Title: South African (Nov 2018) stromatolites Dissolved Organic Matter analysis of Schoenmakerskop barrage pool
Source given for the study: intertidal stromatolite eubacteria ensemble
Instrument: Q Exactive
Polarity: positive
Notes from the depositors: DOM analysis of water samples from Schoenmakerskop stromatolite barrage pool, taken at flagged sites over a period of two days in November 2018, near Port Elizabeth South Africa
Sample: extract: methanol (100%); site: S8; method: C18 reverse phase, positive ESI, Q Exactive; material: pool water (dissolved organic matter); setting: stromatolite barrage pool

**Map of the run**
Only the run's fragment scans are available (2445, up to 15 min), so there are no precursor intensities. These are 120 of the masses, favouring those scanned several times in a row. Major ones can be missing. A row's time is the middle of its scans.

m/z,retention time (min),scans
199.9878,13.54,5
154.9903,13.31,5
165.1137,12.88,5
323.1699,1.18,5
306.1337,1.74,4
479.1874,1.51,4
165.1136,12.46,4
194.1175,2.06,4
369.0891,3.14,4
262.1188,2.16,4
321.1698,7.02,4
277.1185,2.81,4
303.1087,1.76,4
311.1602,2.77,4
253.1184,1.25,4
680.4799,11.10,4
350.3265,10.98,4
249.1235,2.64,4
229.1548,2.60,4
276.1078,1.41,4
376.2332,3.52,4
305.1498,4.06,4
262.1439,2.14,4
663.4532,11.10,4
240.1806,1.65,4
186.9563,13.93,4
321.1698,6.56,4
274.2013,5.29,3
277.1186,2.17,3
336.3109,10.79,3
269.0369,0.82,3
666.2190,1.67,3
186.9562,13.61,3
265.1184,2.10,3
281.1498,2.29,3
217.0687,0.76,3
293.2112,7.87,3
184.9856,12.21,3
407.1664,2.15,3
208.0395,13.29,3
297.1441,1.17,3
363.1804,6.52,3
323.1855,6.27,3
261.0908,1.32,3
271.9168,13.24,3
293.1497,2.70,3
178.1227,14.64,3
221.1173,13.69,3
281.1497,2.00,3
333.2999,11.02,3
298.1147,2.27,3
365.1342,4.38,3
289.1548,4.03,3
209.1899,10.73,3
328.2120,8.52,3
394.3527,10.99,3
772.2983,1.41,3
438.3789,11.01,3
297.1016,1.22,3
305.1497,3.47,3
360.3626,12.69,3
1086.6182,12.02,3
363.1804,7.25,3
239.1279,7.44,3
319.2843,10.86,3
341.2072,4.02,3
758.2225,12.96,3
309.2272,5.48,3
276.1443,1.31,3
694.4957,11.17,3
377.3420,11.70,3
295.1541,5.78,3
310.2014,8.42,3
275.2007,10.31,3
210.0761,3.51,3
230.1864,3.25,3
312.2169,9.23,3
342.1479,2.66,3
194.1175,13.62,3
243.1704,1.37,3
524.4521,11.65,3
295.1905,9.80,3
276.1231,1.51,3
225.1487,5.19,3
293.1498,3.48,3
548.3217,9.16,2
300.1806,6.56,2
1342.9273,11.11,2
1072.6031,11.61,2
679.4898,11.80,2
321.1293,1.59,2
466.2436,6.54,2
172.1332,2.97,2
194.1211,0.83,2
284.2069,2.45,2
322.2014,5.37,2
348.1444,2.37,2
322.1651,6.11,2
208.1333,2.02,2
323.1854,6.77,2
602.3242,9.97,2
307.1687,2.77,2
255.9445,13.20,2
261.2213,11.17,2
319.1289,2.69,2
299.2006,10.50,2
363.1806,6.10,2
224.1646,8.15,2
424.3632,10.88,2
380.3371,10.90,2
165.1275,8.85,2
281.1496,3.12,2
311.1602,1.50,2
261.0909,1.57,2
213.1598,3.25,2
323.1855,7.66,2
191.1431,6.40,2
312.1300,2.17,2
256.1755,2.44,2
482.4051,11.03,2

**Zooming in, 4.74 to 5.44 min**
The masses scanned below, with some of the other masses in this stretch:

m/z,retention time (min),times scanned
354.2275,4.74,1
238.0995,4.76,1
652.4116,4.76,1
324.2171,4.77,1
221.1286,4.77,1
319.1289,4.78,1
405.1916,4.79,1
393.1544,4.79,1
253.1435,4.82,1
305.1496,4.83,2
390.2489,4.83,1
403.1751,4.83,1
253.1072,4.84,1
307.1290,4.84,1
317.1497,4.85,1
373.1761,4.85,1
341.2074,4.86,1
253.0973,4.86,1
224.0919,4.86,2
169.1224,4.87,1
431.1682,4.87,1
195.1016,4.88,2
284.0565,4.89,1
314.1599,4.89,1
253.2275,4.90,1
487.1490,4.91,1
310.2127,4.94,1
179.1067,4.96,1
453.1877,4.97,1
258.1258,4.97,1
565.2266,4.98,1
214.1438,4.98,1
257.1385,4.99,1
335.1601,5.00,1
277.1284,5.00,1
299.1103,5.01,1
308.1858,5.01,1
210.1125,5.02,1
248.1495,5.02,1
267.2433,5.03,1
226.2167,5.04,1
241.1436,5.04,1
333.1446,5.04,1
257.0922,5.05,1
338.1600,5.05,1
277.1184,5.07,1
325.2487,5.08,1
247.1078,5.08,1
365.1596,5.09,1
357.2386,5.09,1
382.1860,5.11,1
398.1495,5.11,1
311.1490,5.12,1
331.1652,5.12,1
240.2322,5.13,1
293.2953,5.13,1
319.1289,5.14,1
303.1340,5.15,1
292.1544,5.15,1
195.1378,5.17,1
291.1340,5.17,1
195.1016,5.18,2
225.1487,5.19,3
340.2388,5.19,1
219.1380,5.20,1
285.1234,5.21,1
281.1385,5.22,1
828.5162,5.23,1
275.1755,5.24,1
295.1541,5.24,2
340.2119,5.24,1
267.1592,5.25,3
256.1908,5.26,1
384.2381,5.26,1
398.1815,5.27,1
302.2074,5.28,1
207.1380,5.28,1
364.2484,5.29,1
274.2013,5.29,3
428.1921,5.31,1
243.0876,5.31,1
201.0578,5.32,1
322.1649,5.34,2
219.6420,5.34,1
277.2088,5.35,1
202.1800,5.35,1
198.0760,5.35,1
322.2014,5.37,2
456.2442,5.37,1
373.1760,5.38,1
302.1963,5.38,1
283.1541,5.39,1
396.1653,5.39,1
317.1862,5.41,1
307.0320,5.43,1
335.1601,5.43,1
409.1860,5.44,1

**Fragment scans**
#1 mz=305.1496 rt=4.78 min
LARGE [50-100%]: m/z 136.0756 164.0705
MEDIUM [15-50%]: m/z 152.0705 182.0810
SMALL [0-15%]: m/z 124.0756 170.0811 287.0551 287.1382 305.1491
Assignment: Composition C16H21N2O4+; not identified further. Estimated probability 1.00.
Peak formulas, by exact mass: 305.1491 = precursor; 287.1382 = C16H19N2O3+ (loss of H2O); 182.0810 = C9H12NO3+; 170.0811 = C8H12NO3+; 164.0705 = C9H10NO2+; 152.0705 = C8H10NO2+; 136.0756 = C8H10NO+; 124.0756 = C7H10NO+

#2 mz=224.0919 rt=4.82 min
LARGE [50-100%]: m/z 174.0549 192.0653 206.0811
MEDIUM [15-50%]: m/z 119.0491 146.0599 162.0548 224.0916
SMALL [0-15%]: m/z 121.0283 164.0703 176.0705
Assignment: C11H14NO4+; most likely C11H13NO4 as [M+H]+. No structure assigned. Estimated probability 0.95.
Chance of each structure for C11H13NO4 [M+H]+: 0.23 COC(=O)C1=CNC2OCC3(O)C=CC1C23; 0.09 COC(=O)C(CO)N=Cc1ccc(O)cc1; 0.05 COC(=O)C(CO)N=Cc1ccccc1O; 0.63 not listed
Peak formulas, by exact mass: 224.0916 = precursor; 206.0811 = C11H12NO3+ (loss of H2O); 192.0653 = C10H10NO3+ (loss of CH4O); 176.0705 = C10H10NO2+ (loss of CH4O2); 174.0549 = C10H8NO2+; 162.0548 = C9H8NO2+ (loss of C2H6O2); 146.0599 = C9H8NO+ (loss of C2H6O3); 121.0283 = C7H5O2+; 119.0491 = C8H7O+

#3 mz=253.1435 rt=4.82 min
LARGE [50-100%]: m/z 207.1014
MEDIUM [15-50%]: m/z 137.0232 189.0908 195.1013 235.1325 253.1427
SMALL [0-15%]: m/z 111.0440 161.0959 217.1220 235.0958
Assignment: C14H21O4+; most likely C14H20O4 as [M+H]+. No structure assigned. Estimated probability 0.87.
Peak formulas, by exact mass: 253.1427 = precursor; 235.1325 = C14H19O3+ (loss of H2O); 217.1220 = C14H17O2+ (loss of 2 H2O); 207.1014 = C12H15O3+ (loss of C2H6O); 195.1013 = C11H15O3+ (loss of C3H6O); 189.0908 = C12H13O2+; 161.0959 = C11H13O+ (loss of C3H8O3); 137.0232 = C7H5O3+; 111.0440 = C6H7O2+

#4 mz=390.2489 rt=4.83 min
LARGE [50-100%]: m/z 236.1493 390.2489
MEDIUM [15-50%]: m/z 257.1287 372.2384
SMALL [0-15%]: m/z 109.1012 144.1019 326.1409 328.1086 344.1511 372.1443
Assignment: Tentative composition C19H36NO7+. Estimated probability 0.59.
Peak formulas, by exact mass: 390.2489 = precursor; 372.2384 = C19H34NO6+ (loss of H2O); 236.1493 = C10H22NO5+; 144.1019 = C7H14NO2+; 109.1012 = C8H13+

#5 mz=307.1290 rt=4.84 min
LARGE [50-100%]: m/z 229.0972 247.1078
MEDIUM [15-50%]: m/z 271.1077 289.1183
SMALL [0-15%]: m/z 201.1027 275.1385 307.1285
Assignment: C15H19N2O5+; most likely C15H18N2O5 as [M+H]+. No structure assigned. Estimated probability 0.81.
Peak formulas, by exact mass: 307.1285 = precursor; 289.1183 = C15H17N2O4+ (loss of H2O); 271.1077 = C15H15N2O3+ (loss of 2 H2O); 247.1078 = C13H15N2O3+ (loss of C2H4O2); 229.0972 = C13H13N2O2+ (loss of C2H6O3); 201.1027 = C12H13N2O+

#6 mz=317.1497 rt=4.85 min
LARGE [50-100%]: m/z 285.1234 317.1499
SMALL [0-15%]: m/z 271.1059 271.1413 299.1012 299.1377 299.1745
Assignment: C17H21N2O4+; most likely C17H20N2O4 as [M+H]+. No structure assigned. Estimated probability 0.72.
Peak formulas, by exact mass: 317.1499 = precursor; 285.1234 = C16H17N2O3+ (loss of CH4O)

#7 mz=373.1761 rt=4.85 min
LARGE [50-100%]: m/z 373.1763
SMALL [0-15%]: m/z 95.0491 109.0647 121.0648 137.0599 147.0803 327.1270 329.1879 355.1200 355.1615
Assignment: C20H25N2O5+; most likely C20H24N2O5 as [M+H]+. No structure assigned. A better scan would help confirm this. Estimated probability 0.82.
Peak formulas, by exact mass: 373.1763 = precursor; 147.0803 = C10H11O+; 137.0599 = C8H9O2+; 121.0648 = C8H9O+; 109.0647 = C7H9O+; 95.0491 = C6H7O+

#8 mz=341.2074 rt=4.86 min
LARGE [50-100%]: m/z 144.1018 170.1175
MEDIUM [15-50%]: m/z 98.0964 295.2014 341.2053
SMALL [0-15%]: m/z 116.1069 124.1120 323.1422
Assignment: [M+H]+ of C17H28N2O5: Perindoprilat, CCCC(NC(C)C(=O)N1C(C(=O)O)CC2CCCCC21)C(=O)O, or an isomer much like it. Estimated probability 0.96. Class: Carboxylic acids and derivatives.
Peak formulas, by exact mass: 341.2053 = precursor; 295.2014 = C16H27N2O3+ (loss of CH2O2); 170.1175 = C9H16NO2+; 144.1018 = C7H14NO2+; 124.1120 = C8H14N+; 116.1069 = C6H14NO+; 98.0964 = C6H12N+

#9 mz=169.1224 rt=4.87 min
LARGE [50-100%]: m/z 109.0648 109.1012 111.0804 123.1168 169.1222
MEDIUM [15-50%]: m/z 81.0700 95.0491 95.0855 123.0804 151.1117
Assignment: Composition C10H17O2+; not identified further. Estimated probability 1.00.
Peak formulas, by exact mass: 169.1222 = precursor; 151.1117 = C10H15O+ (loss of H2O); 123.1168 = C9H15+ (loss of CH2O2); 123.0804 = C8H11O+ (loss of C2H6O); 111.0804 = C7H11O+ (loss of C3H6O); 109.1012 = C8H13+ (loss of C2H4O2); 109.0648 = C7H9O+ (loss of C3H8O); 95.0855 = C7H11+ (loss of C3H6O2); 95.0491 = C6H7O+ (loss of C4H10O); 81.0700 = C6H9+ (loss of C4H8O2)

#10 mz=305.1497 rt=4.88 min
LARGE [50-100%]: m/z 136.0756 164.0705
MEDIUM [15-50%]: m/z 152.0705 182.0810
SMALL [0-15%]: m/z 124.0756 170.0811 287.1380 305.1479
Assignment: Composition C16H21N2O4+; not identified further. Estimated probability 1.00.
Peak formulas, by exact mass: 305.1479 = precursor; 287.1380 = C16H19N2O3+ (loss of H2O); 182.0810 = C9H12NO3+; 170.0811 = C8H12NO3+; 164.0705 = C9H10NO2+; 152.0705 = C8H10NO2+; 136.0756 = C8H10NO+; 124.0756 = C7H10NO+

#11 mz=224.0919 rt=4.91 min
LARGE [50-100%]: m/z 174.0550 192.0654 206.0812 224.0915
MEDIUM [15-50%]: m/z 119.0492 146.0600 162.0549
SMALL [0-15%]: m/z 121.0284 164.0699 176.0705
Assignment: C11H14NO4+; most likely C11H13NO4 as [M+H]+. No structure assigned. Estimated probability 0.95.
Chance of each structure for C11H13NO4 [M+H]+: 0.23 COC(=O)C1=CNC2OCC3(O)C=CC1C23; 0.09 COC(=O)C(CO)N=Cc1ccc(O)cc1; 0.05 COC(=O)C(CO)N=Cc1ccccc1O; 0.63 not listed
Peak formulas, by exact mass: 224.0915 = precursor; 206.0812 = C11H12NO3+ (loss of H2O); 192.0654 = C10H10NO3+ (loss of CH4O); 176.0705 = C10H10NO2+ (loss of CH4O2); 174.0550 = C10H8NO2+; 164.0699 = C9H10NO2+ (loss of C2H4O2); 162.0549 = C9H8NO2+ (loss of C2H6O2); 146.0600 = C9H8NO+ (loss of C2H6O3); 121.0284 = C7H5O2+; 119.0492 = C8H7O+

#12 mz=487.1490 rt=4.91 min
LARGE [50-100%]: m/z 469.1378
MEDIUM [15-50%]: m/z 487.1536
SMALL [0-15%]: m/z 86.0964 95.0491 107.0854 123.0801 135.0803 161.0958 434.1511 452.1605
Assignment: Neutral losses: H2O to 469.1378. By mass alone: 95.0491 C6H7O+. Candidate ion formulas, none certain: C27H23N2O7+, score 0.38; C19H27N4O9S+, score 0.11. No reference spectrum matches.

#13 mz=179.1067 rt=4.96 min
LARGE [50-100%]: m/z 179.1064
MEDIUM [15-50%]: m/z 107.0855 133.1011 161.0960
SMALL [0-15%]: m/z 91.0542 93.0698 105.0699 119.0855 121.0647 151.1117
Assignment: Composition C11H15O2+; not identified further. May be an in-source fragment. Estimated probability 1.00.
Peak formulas, by exact mass: 179.1064 = precursor; 161.0960 = C11H13O+ (loss of H2O); 151.1117 = C10H15O+ (loss of CO); 121.0647 = C8H9O+ (loss of C3H6O); 119.0855 = C9H11+ (loss of C2H4O2); 107.0855 = C8H11+ (loss of C3H4O2); 105.0699 = C8H9+ (loss of C3H6O2); 93.0698 = C7H9+ (loss of C4H6O2); 91.0542 = C7H7+ (loss of C4H8O2)

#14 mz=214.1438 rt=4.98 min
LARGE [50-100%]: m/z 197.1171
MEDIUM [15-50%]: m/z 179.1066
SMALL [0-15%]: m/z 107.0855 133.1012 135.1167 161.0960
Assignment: Likely Loliolide, CC1(C)CC(O)CC2(C)OC(=O)C=C12 (C11H16O3, [M+NH4]+). Estimated probability 0.77.
Chance of each structure for C11H16O3 [M+NH4]+: 0.77 Loliolide, CC1(C)CC(O)CC2(C)OC(=O)C=C12; 0.07 8-hydroxy-5,5-dimethyl-4-oxatricyclo[5.2.1.02,6]decan-3-one, CC1(C)OC(=O)C2C3CC(O)C(C3)C21; 0.16 not listed
Peak formulas, by exact mass: 197.1171 = C11H17O3+ (loss of NH3); 179.1066 = C11H15O2+ (loss of H2O + NH3); 161.0960 = C11H13O+ (loss of 2 H2O + NH3); 135.1167 = C10H15+ (loss of CH5NO3); 107.0855 = C8H11+

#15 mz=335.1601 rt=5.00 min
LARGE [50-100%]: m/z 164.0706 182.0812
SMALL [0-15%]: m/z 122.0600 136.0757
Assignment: Composition C17H23N2O5+; not identified further. Estimated probability 0.97.
Chance of each structure for C17H22N2O5 [M+H]+: 0.34 CC(=O)c1c(C)[nH]c(C(=O)N2CC3COCCC3(C(=O)O)C2)c1C; 0.66 not listed
Peak formulas, by exact mass: 182.0812 = C9H12NO3+; 164.0706 = C9H10NO2+; 136.0757 = C8H10NO+; 122.0600 = C7H8NO+

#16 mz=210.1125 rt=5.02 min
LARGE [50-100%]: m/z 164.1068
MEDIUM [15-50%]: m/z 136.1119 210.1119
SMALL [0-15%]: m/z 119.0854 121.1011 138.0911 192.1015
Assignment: C11H16NO3+; most likely C11H15NO3 as [M+H]+. No structure assigned. Estimated probability 0.87.
Peak formulas, by exact mass: 210.1119 = precursor; 192.1015 = C11H14NO2+ (loss of H2O); 164.1068 = C10H14NO+ (loss of CH2O2); 138.0911 = C8H12NO+ (loss of C3H4O2); 136.1119 = C9H14N+ (loss of C2H2O3)

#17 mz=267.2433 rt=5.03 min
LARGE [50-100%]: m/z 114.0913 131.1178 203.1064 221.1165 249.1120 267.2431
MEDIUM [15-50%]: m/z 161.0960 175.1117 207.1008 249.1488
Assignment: Composition C16H31N2O+; not identified further. A better scan would help confirm this.

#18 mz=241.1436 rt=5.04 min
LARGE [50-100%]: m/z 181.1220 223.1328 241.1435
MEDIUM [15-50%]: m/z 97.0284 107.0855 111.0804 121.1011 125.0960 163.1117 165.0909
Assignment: C13H21O4+; most likely C13H20O4 as [M+H]+. No structure assigned. Estimated probability 0.95.
Peak formulas, by exact mass: 241.1435 = precursor; 223.1328 = C13H19O3+ (loss of H2O); 181.1220 = C11H17O2+ (loss of C2H4O2); 165.0909 = C10H13O2+ (loss of C3H8O2); 163.1117 = C11H15O+ (loss of C2H6O3); 125.0960 = C8H13O+; 111.0804 = C7H11O+; 107.0855 = C8H11+; 97.0284 = C5H5O2+

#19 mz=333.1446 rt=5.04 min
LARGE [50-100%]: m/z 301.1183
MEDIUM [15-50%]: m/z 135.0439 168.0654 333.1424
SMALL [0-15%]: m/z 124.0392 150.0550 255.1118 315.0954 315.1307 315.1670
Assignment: Tentative composition C17H21N2O5+. Estimated probability 0.79.
Peak formulas, by exact mass: 333.1424 = precursor; 301.1183 = C16H17N2O4+ (loss of CH4O); 255.1118 = C15H15N2O2+ (loss of C2H6O3); 168.0654 = C8H10NO3+; 150.0550 = C8H8NO2+; 135.0439 = C8H7O2+; 124.0392 = C6H6NO2+

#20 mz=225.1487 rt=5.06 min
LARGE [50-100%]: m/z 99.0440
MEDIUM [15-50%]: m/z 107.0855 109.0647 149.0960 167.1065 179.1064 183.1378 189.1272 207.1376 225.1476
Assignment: C13H21O3+; most likely C13H20O3 as [M+H]+. No structure assigned. Estimated probability 0.81.
Peak formulas, by exact mass: 225.1476 = precursor; 207.1376 = C13H19O2+ (loss of H2O); 189.1272 = C13H17O+ (loss of 2 H2O); 183.1378 = C11H19O2+ (loss of C2H2O); 179.1064 = C11H15O2+ (loss of C2H6O); 167.1065 = C10H15O2+ (loss of C3H6O); 149.0960 = C10H13O+ (loss of C3H8O2); 109.0647 = C7H9O+; 107.0855 = C8H11+; 99.0440 = C5H7O2+

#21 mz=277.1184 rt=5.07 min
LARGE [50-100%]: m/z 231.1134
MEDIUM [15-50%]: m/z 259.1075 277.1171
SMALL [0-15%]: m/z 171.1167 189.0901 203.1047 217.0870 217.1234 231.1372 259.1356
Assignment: Composition C14H17N2O4+; not identified further. Estimated probability 1.00.
Peak formulas, by exact mass: 277.1171 = precursor; 259.1075 = C14H15N2O3+ (loss of H2O); 231.1134 = C13H15N2O2+ (loss of CH2O2); 189.0901 = C12H13O2+ (loss of C2H4N2O2); 171.1167 = C13H15+

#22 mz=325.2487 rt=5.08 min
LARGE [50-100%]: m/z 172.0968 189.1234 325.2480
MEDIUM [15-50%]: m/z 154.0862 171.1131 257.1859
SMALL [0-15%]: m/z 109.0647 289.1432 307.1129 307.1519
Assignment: C18H33N2O3+; most likely C18H32N2O3 as [M+H]+. No structure assigned. Estimated probability 0.81.
Peak formulas, by exact mass: 325.2480 = precursor; 257.1859 = C13H25N2O3+ (loss of C5H8); 189.1234 = C8H17N2O3+; 172.0968 = C8H14NO3+; 171.1131 = C8H15N2O2+; 154.0862 = C8H12NO2+; 109.0647 = C7H9O+

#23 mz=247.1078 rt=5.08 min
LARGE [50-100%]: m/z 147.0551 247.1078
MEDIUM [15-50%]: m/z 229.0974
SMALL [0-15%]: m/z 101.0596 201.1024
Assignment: C13H15N2O3+; most likely C13H14N2O3 as [M+H]+. No structure assigned. Estimated probability 0.98.
Chance of each structure for C13H14N2O3 [M+H]+: 0.06 5-(4-oxoquinazolin-3-yl)pentanoic acid, O=C(O)CCCCn1cnc2ccccc2c1=O; 0.04 2,2-dimethyl-3-(4-oxoquinazolin-3-yl)propanoic acid, CC(C)(Cn1cnc2ccccc2c1=O)C(=O)O; 0.90 not listed
Peak formulas, by exact mass: 247.1078 = precursor; 229.0974 = C13H13N2O2+ (loss of H2O); 201.1024 = C12H13N2O+ (loss of CH2O2); 147.0551 = C8H7N2O+; 101.0596 = C5H9O2+

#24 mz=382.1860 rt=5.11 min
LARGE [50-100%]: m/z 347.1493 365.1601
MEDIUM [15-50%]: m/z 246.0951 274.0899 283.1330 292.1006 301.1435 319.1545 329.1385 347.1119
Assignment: C19H28NO7+; most likely C19H24O7 as [M+NH4]+. No structure assigned. Estimated probability 0.99.
Peak formulas, by exact mass: 365.1601 = C19H25O7+ (loss of NH3); 347.1493 = C19H23O6+ (loss of H2O + NH3); 329.1385 = C19H21O5+ (loss of 2 H2O + NH3); 319.1545 = C18H23O5+ (loss of CH5NO2); 301.1435 = C18H21O4+; 283.1330 = C18H19O3+

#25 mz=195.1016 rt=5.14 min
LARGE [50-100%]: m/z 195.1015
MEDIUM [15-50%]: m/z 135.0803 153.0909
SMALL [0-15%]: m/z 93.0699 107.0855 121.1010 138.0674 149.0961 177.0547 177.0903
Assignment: Composition C11H15O3+; not identified further. Estimated probability 1.00.
Peak formulas, by exact mass: 195.1015 = precursor; 177.0903 = C11H13O2+ (loss of H2O); 153.0909 = C9H13O2+ (loss of C2H2O); 149.0961 = C10H13O+ (loss of CH2O2); 138.0674 = C8H10O2+•; 135.0803 = C9H11O+ (loss of C2H4O2); 107.0855 = C8H11+ (loss of C3H4O3); 93.0699 = C7H9+

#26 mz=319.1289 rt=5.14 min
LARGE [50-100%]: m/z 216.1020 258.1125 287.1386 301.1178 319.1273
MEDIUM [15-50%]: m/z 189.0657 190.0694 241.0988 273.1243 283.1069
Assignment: Composition C16H19N2O5+; not identified further. Estimated probability 0.98.
Peak formulas, by exact mass: 319.1273 = precursor; 301.1178 = C16H17N2O4+ (loss of H2O); 283.1069 = C16H15N2O3+ (loss of 2 H2O); 258.1125 = C15H16NO3+ (loss of CH3NO2); 216.1020 = C13H14NO2+; 189.0657 = C10H9N2O2+

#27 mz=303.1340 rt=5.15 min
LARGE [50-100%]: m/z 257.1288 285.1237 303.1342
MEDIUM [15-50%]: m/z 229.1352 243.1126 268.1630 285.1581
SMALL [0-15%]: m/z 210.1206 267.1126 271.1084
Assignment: C16H19N2O4+; most likely C16H18N2O4 as [M+H]+. No structure assigned. Estimated probability 0.70.
Peak formulas, by exact mass: 303.1342 = precursor; 285.1237 = C16H17N2O3+ (loss of H2O); 271.1084 = C15H15N2O3+ (loss of CH4O); 267.1126 = C16H15N2O2+ (loss of 2 H2O); 257.1288 = C15H17N2O2+ (loss of CH2O2); 243.1126 = C14H15N2O2+ (loss of C2H4O2)

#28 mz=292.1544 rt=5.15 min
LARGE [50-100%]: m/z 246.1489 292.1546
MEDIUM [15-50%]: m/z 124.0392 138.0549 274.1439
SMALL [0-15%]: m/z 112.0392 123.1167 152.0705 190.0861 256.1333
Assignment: C16H22NO4+; most likely C16H21NO4 as [M+H]+. No structure assigned. Estimated probability 0.98.
Peak formulas, by exact mass: 292.1546 = precursor; 274.1439 = C16H20NO3+ (loss of H2O); 256.1333 = C16H18NO2+ (loss of 2 H2O); 246.1489 = C15H20NO2+ (loss of CH2O2); 152.0705 = C8H10NO2+; 138.0549 = C7H8NO2+; 124.0392 = C6H6NO2+; 123.1167 = C9H15+

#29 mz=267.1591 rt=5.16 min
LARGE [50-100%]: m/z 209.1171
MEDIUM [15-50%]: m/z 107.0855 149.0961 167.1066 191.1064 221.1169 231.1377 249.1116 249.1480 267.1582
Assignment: Composition C15H23O4+; not identified further. Estimated probability 1.00.
Peak formulas, by exact mass: 267.1582 = precursor; 249.1480 = C15H21O3+ (loss of H2O); 231.1377 = C15H19O2+ (loss of 2 H2O); 221.1169 = C13H17O3+ (loss of C2H6O); 209.1171 = C12H17O3+ (loss of C3H6O); 191.1064 = C12H15O2+ (loss of C3H8O2); 167.1066 = C10H15O2+; 149.0961 = C10H13O+; 107.0855 = C8H11+

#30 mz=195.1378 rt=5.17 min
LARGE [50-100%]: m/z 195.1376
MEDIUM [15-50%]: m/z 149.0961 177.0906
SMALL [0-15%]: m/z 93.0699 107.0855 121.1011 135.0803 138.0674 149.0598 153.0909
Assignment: Composition C12H19O2+; not identified further. Estimated probability 1.00.
Peak formulas, by exact mass: 195.1376 = precursor; 153.0909 = C9H13O2+ (loss of C3H6); 149.0961 = C10H13O+ (loss of C2H6O); 138.0674 = C8H10O2+•; 135.0803 = C9H11O+ (loss of C3H8O); 107.0855 = C8H11+ (loss of C4H8O2); 93.0699 = C7H9+

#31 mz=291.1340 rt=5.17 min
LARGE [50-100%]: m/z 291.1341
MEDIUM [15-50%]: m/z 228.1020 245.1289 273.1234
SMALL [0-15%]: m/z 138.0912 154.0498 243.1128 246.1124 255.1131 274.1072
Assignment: C15H19N2O4+; most likely C15H18N2O4 as [M+H]+. No structure assigned. Estimated probability 0.81.
Peak formulas, by exact mass: 291.1341 = precursor; 274.1072 = C15H16NO4+ (loss of NH3); 273.1234 = C15H17N2O3+ (loss of H2O); 255.1131 = C15H15N2O2+ (loss of 2 H2O); 246.1124 = C14H16NO3+ (loss of CH3NO); 245.1289 = C14H17N2O2+ (loss of CH2O2); 243.1128 = C14H15N2O2+ (loss of CH4O2); 228.1020 = C14H14NO2+ (loss of CH5NO2); 154.0498 = C7H8NO3+; 138.0912 = C8H12NO+

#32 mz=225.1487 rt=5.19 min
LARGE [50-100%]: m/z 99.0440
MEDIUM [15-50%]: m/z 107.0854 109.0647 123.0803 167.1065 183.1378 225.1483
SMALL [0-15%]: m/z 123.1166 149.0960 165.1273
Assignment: Composition C13H21O3+; not identified further. Estimated probability 1.00.
Peak formulas, by exact mass: 225.1483 = precursor; 183.1378 = C11H19O2+ (loss of C2H2O); 167.1065 = C10H15O2+ (loss of C3H6O); 165.1273 = C11H17O+ (loss of C2H4O2); 149.0960 = C10H13O+ (loss of C3H8O2); 123.1166 = C9H15+; 123.0803 = C8H11O+; 109.0647 = C7H9O+; 107.0854 = C8H11+; 99.0440 = C5H7O2+

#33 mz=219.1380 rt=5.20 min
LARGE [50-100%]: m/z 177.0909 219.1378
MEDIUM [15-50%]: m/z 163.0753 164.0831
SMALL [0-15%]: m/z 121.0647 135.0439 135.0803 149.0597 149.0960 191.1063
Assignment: Composition C14H19O2+; not identified further. Estimated probability 0.99.
Chance of each structure for C14H18O2 [M+H]+: 0.06 2,2,7,7-tetramethyl-3,6-dihydrofuro[3,2-g][1]benzofuran, CC1(C)Cc2ccc3c(c2O1)OC(C)(C)C3; 0.05 3,8-dimethyl-2,3,4,7,8,9-hexahydropyrano[2,3-g]chromene, CC1COc2cc3c(cc2C1)OCC(C)C3; 0.04 2,2-dimethyl-7-(2-methylprop-2-enoxy)-3H-1-benzofuran, C=C(C)COc1cccc2c1OC(C)(C)C2; 0.85 not listed
Peak formulas, by exact mass: 219.1378 = precursor; 191.1063 = C12H15O2+ (loss of C2H4); 177.0909 = C11H13O2+ (loss of C3H6); 164.0831 = C10H12O2+•; 163.0753 = C10H11O2+ (loss of C4H8); 149.0960 = C10H13O+ (loss of C4H6O); 149.0597 = C9H9O2+ (loss of C5H10); 121.0647 = C8H9O+ (loss of C6H10O)

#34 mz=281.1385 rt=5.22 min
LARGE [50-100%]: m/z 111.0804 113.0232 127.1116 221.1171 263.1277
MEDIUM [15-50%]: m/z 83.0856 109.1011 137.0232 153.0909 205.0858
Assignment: C15H21O5+; most likely C15H20O5 as [M+H]+. No structure assigned. Estimated probability 0.94.
Peak formulas, by exact mass: 263.1277 = C15H19O4+ (loss of H2O); 221.1171 = C13H17O3+ (loss of C2H4O2); 205.0858 = C12H13O3+ (loss of C3H8O2); 153.0909 = C9H13O2+; 137.0232 = C7H5O3+; 127.1116 = C8H15O+; 113.0232 = C5H5O3+; 111.0804 = C7H11O+; 109.1011 = C8H13+; 83.0856 = C6H11+

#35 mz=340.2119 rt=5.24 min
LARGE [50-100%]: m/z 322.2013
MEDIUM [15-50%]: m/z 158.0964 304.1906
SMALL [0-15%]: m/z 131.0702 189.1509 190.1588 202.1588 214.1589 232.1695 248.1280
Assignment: C18H30NO5+; most likely C18H29NO5 as [M+H]+. No structure assigned. Estimated probability 0.98.
Peak formulas, by exact mass: 322.2013 = C18H28NO4+ (loss of H2O); 304.1906 = C18H26NO3+ (loss of 2 H2O); 232.1695 = C15H22NO+; 214.1589 = C15H20N+; 202.1588 = C14H20N+; 190.1588 = C13H20N+; 158.0964 = C11H12N+; 131.0702 = C6H11O3+

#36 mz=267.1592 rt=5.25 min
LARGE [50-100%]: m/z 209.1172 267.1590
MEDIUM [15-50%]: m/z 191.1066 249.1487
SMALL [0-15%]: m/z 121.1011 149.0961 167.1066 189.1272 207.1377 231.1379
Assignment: Composition C15H23O4+; not identified further. Estimated probability 1.00.
Peak formulas, by exact mass: 267.1590 = precursor; 249.1487 = C15H21O3+ (loss of H2O); 231.1379 = C15H19O2+ (loss of 2 H2O); 209.1172 = C12H17O3+ (loss of C3H6O); 207.1377 = C13H19O2+ (loss of C2H4O2); 191.1066 = C12H15O2+ (loss of C3H8O2); 189.1272 = C13H17O+ (loss of C2H6O3); 167.1066 = C10H15O2+; 149.0961 = C10H13O+

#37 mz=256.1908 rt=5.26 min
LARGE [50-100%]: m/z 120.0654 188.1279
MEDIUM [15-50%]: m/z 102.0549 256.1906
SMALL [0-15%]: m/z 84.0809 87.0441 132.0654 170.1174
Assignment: Composition C14H26NO3+; not identified further. Estimated probability 0.99.
Peak formulas, by exact mass: 256.1906 = precursor; 188.1279 = C9H18NO3+ (loss of C5H8); 170.1174 = C9H16NO2+ (loss of C5H10O); 132.0654 = C5H10NO3+; 120.0654 = C4H10NO3+; 102.0549 = C4H8NO2+; 87.0441 = C4H7O2+; 84.0809 = C5H10N+

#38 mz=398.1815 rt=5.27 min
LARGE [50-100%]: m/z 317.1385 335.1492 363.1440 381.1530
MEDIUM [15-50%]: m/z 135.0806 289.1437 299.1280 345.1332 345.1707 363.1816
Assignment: C19H28NO8+; most likely C19H24O8 as [M+NH4]+. No structure assigned. Estimated probability 0.94.
Peak formulas, by exact mass: 381.1530 = C19H25O8+ (loss of NH3); 363.1440 = C19H23O7+ (loss of H2O + NH3); 345.1332 = C19H21O6+ (loss of 2 H2O + NH3); 335.1492 = C18H23O6+ (loss of CH5NO2); 317.1385 = C18H21O5+; 299.1280 = C18H19O4+; 289.1437 = C17H21O4+; 135.0806 = C9H11O+

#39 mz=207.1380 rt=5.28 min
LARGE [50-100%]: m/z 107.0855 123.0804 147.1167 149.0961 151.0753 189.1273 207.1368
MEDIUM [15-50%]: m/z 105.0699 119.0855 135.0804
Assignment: Composition C13H19O2+; not identified further. Estimated probability 1.00.
Peak formulas, by exact mass: 207.1368 = precursor; 189.1273 = C13H17O+ (loss of H2O); 151.0753 = C9H11O2+ (loss of C4H8); 149.0961 = C10H13O+ (loss of C3H6O); 147.1167 = C11H15+ (loss of C2H4O2); 135.0804 = C9H11O+ (loss of C4H8O); 123.0804 = C8H11O+ (loss of C5H8O); 119.0855 = C9H11+ (loss of C4H8O2); 107.0855 = C8H11+; 105.0699 = C8H9+

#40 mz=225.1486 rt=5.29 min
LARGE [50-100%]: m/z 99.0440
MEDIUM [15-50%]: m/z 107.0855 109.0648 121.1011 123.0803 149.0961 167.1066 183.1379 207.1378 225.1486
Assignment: C13H21O3+; most likely C13H20O3 as [M+H]+. No structure assigned. Estimated probability 0.84.
Peak formulas, by exact mass: 225.1486 = precursor; 207.1378 = C13H19O2+ (loss of H2O); 183.1379 = C11H19O2+ (loss of C2H2O); 167.1066 = C10H15O2+ (loss of C3H6O); 149.0961 = C10H13O+ (loss of C3H8O2); 123.0803 = C8H11O+; 109.0648 = C7H9O+; 107.0855 = C8H11+; 99.0440 = C5H7O2+

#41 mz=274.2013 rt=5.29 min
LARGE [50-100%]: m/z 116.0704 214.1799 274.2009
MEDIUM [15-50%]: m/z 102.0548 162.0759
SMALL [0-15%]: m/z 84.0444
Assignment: Composition C14H28NO4+; not identified further. Estimated probability 1.00.
Peak formulas, by exact mass: 274.2009 = precursor; 214.1799 = C12H24NO2+ (loss of C2H4O2); 162.0759 = C6H12NO4+; 116.0704 = C5H10NO2+; 102.0548 = C4H8NO2+; 84.0444 = C4H6NO+

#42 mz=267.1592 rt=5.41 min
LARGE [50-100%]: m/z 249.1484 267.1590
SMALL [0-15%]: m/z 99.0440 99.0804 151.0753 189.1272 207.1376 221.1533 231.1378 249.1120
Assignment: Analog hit: parthenolide | C=C1C(=O)OC2C1CCC(C)=CCCC1(C)OC21 | [M+H]+ | delta +18.0106 | +H2O. That gives C15H23O4+. Treat the relationship as a lead only.
Peak formulas, by exact mass: 267.1590 = precursor; 249.1484 = C15H21O3+ (loss of H2O); 231.1378 = C15H19O2+ (loss of 2 H2O); 221.1533 = C14H21O2+ (loss of CH2O2); 207.1376 = C13H19O2+ (loss of C2H4O2); 189.1272 = C13H17O+ (loss of C2H6O3); 151.0753 = C9H11O2+; 99.0804 = C6H11O+

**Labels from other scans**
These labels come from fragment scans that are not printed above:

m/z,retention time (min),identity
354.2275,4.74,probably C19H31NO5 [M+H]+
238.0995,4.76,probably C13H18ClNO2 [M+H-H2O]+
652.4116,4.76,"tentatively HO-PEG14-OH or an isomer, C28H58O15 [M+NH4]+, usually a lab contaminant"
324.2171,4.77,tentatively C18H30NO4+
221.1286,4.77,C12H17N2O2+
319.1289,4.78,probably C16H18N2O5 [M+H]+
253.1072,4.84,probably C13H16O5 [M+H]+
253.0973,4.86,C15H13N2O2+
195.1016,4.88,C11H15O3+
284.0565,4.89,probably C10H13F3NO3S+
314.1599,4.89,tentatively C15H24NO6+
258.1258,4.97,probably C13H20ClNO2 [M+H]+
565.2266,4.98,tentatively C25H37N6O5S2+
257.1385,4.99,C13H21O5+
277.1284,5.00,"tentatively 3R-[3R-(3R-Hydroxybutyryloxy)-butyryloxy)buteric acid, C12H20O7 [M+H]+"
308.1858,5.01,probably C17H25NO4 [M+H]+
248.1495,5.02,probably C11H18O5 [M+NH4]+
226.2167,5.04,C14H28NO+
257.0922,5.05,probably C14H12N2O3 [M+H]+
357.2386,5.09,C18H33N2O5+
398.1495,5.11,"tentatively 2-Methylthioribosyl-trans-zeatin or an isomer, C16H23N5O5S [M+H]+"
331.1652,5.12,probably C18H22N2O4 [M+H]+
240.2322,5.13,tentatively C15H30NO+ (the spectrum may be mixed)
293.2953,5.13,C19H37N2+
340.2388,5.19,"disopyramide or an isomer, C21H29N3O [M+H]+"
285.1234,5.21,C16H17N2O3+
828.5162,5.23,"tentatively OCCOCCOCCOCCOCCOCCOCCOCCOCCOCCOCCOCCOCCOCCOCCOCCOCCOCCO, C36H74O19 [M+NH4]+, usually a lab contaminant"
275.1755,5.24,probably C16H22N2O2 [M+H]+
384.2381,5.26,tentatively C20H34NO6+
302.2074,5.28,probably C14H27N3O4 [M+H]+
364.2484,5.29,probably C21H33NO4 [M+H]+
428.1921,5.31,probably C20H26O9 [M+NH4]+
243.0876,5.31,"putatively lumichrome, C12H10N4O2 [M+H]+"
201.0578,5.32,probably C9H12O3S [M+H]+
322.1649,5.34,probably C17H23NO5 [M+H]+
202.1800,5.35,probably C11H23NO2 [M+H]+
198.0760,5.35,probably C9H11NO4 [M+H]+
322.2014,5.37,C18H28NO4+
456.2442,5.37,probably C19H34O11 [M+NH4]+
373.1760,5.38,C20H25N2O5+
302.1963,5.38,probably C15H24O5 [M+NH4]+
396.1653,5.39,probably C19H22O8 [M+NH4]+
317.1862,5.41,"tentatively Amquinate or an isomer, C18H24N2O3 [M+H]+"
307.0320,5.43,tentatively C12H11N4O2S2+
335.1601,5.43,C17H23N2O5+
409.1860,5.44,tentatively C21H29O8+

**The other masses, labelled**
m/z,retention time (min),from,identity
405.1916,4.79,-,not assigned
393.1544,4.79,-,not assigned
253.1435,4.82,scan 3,probably C14H20O4 [M+H]+
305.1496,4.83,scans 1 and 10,C16H21N2O4+
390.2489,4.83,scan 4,tentatively C19H36NO7+
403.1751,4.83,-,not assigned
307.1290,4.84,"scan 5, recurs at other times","probably C15H18N2O5 [M+H]+ (perhaps background, or a peak's tail)"
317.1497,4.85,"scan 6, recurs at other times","probably C17H20N2O4 [M+H]+ (perhaps background, or a peak's tail)"
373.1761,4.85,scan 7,probably C20H24N2O5 [M+H]+
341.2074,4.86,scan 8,"Perindoprilat or an isomer, C17H28N2O5 [M+H]+"
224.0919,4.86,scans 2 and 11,probably C11H13NO4 [M+H]+
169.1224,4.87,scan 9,C10H17O2+
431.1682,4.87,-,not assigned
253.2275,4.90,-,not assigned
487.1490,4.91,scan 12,not assigned
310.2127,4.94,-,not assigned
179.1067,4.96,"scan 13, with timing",probably [M+H-H2O]+ of the molecule that gives 214.1438 (likely Loliolide)
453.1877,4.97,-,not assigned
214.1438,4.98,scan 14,"likely Loliolide, C11H16O3 [M+NH4]+"
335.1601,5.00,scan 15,C17H23N2O5+
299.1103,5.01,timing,probably [M+Na]+ of the molecule that gives 277.1284 (C12H20O7)
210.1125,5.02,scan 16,probably C11H15NO3 [M+H]+
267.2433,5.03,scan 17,probably C16H31N2O+
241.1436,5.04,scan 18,probably C13H20O4 [M+H]+
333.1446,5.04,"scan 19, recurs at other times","tentatively C17H21N2O5+ (perhaps background, or a peak's tail)"
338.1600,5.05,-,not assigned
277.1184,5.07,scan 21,C14H17N2O4+
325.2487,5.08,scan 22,probably C18H32N2O3 [M+H]+
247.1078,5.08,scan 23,probably C13H14N2O3 [M+H]+
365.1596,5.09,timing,probably [M+H]+ of the molecule that gives 382.1860 (C19H24O7)
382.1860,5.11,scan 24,probably C19H24O7 [M+NH4]+
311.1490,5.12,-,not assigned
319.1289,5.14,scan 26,C16H19N2O5+
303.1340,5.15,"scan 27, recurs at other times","probably C16H18N2O4 [M+H]+ (perhaps background, or a peak's tail)"
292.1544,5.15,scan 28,probably C16H21NO4 [M+H]+
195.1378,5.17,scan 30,C12H19O2+
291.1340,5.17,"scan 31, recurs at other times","probably C15H18N2O4 [M+H]+ (perhaps background, or a peak's tail)"
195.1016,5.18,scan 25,C11H15O3+
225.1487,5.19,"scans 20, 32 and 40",probably C13H20O3 [M+H]+
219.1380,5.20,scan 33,C14H19O2+
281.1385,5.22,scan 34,probably C15H20O5 [M+H]+
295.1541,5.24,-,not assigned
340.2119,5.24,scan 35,probably C18H29NO5 [M+H]+
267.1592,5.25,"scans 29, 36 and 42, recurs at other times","C15H23O4+ (perhaps background, or a peak's tail)"
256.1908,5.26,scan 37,C14H26NO3+
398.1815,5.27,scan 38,probably C19H24O8 [M+NH4]+
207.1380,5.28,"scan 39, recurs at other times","C13H19O2+ (perhaps background, or a peak's tail)"
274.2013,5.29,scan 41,C14H28NO4+
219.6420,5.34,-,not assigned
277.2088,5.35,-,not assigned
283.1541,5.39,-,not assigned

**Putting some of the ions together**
- At 4.98 min, 2 masses probably come from one molecule, likely Loliolide (C11H16O3): 214.1438 [M+NH4]+ and 179.1067 [M+H-H2O]+.
- At 5.00 min, 2 masses probably come from one molecule, tentatively 3R-[3R-(3R-Hydroxybutyryloxy)-butyryloxy)buteric acid (C12H20O7): 277.1284 [M+H]+ and 299.1103 [M+Na]+.
- At 5.11 min, 2 masses probably come from one molecule, C19H24O7: 382.1860 [M+NH4]+ and 365.1596 [M+H]+.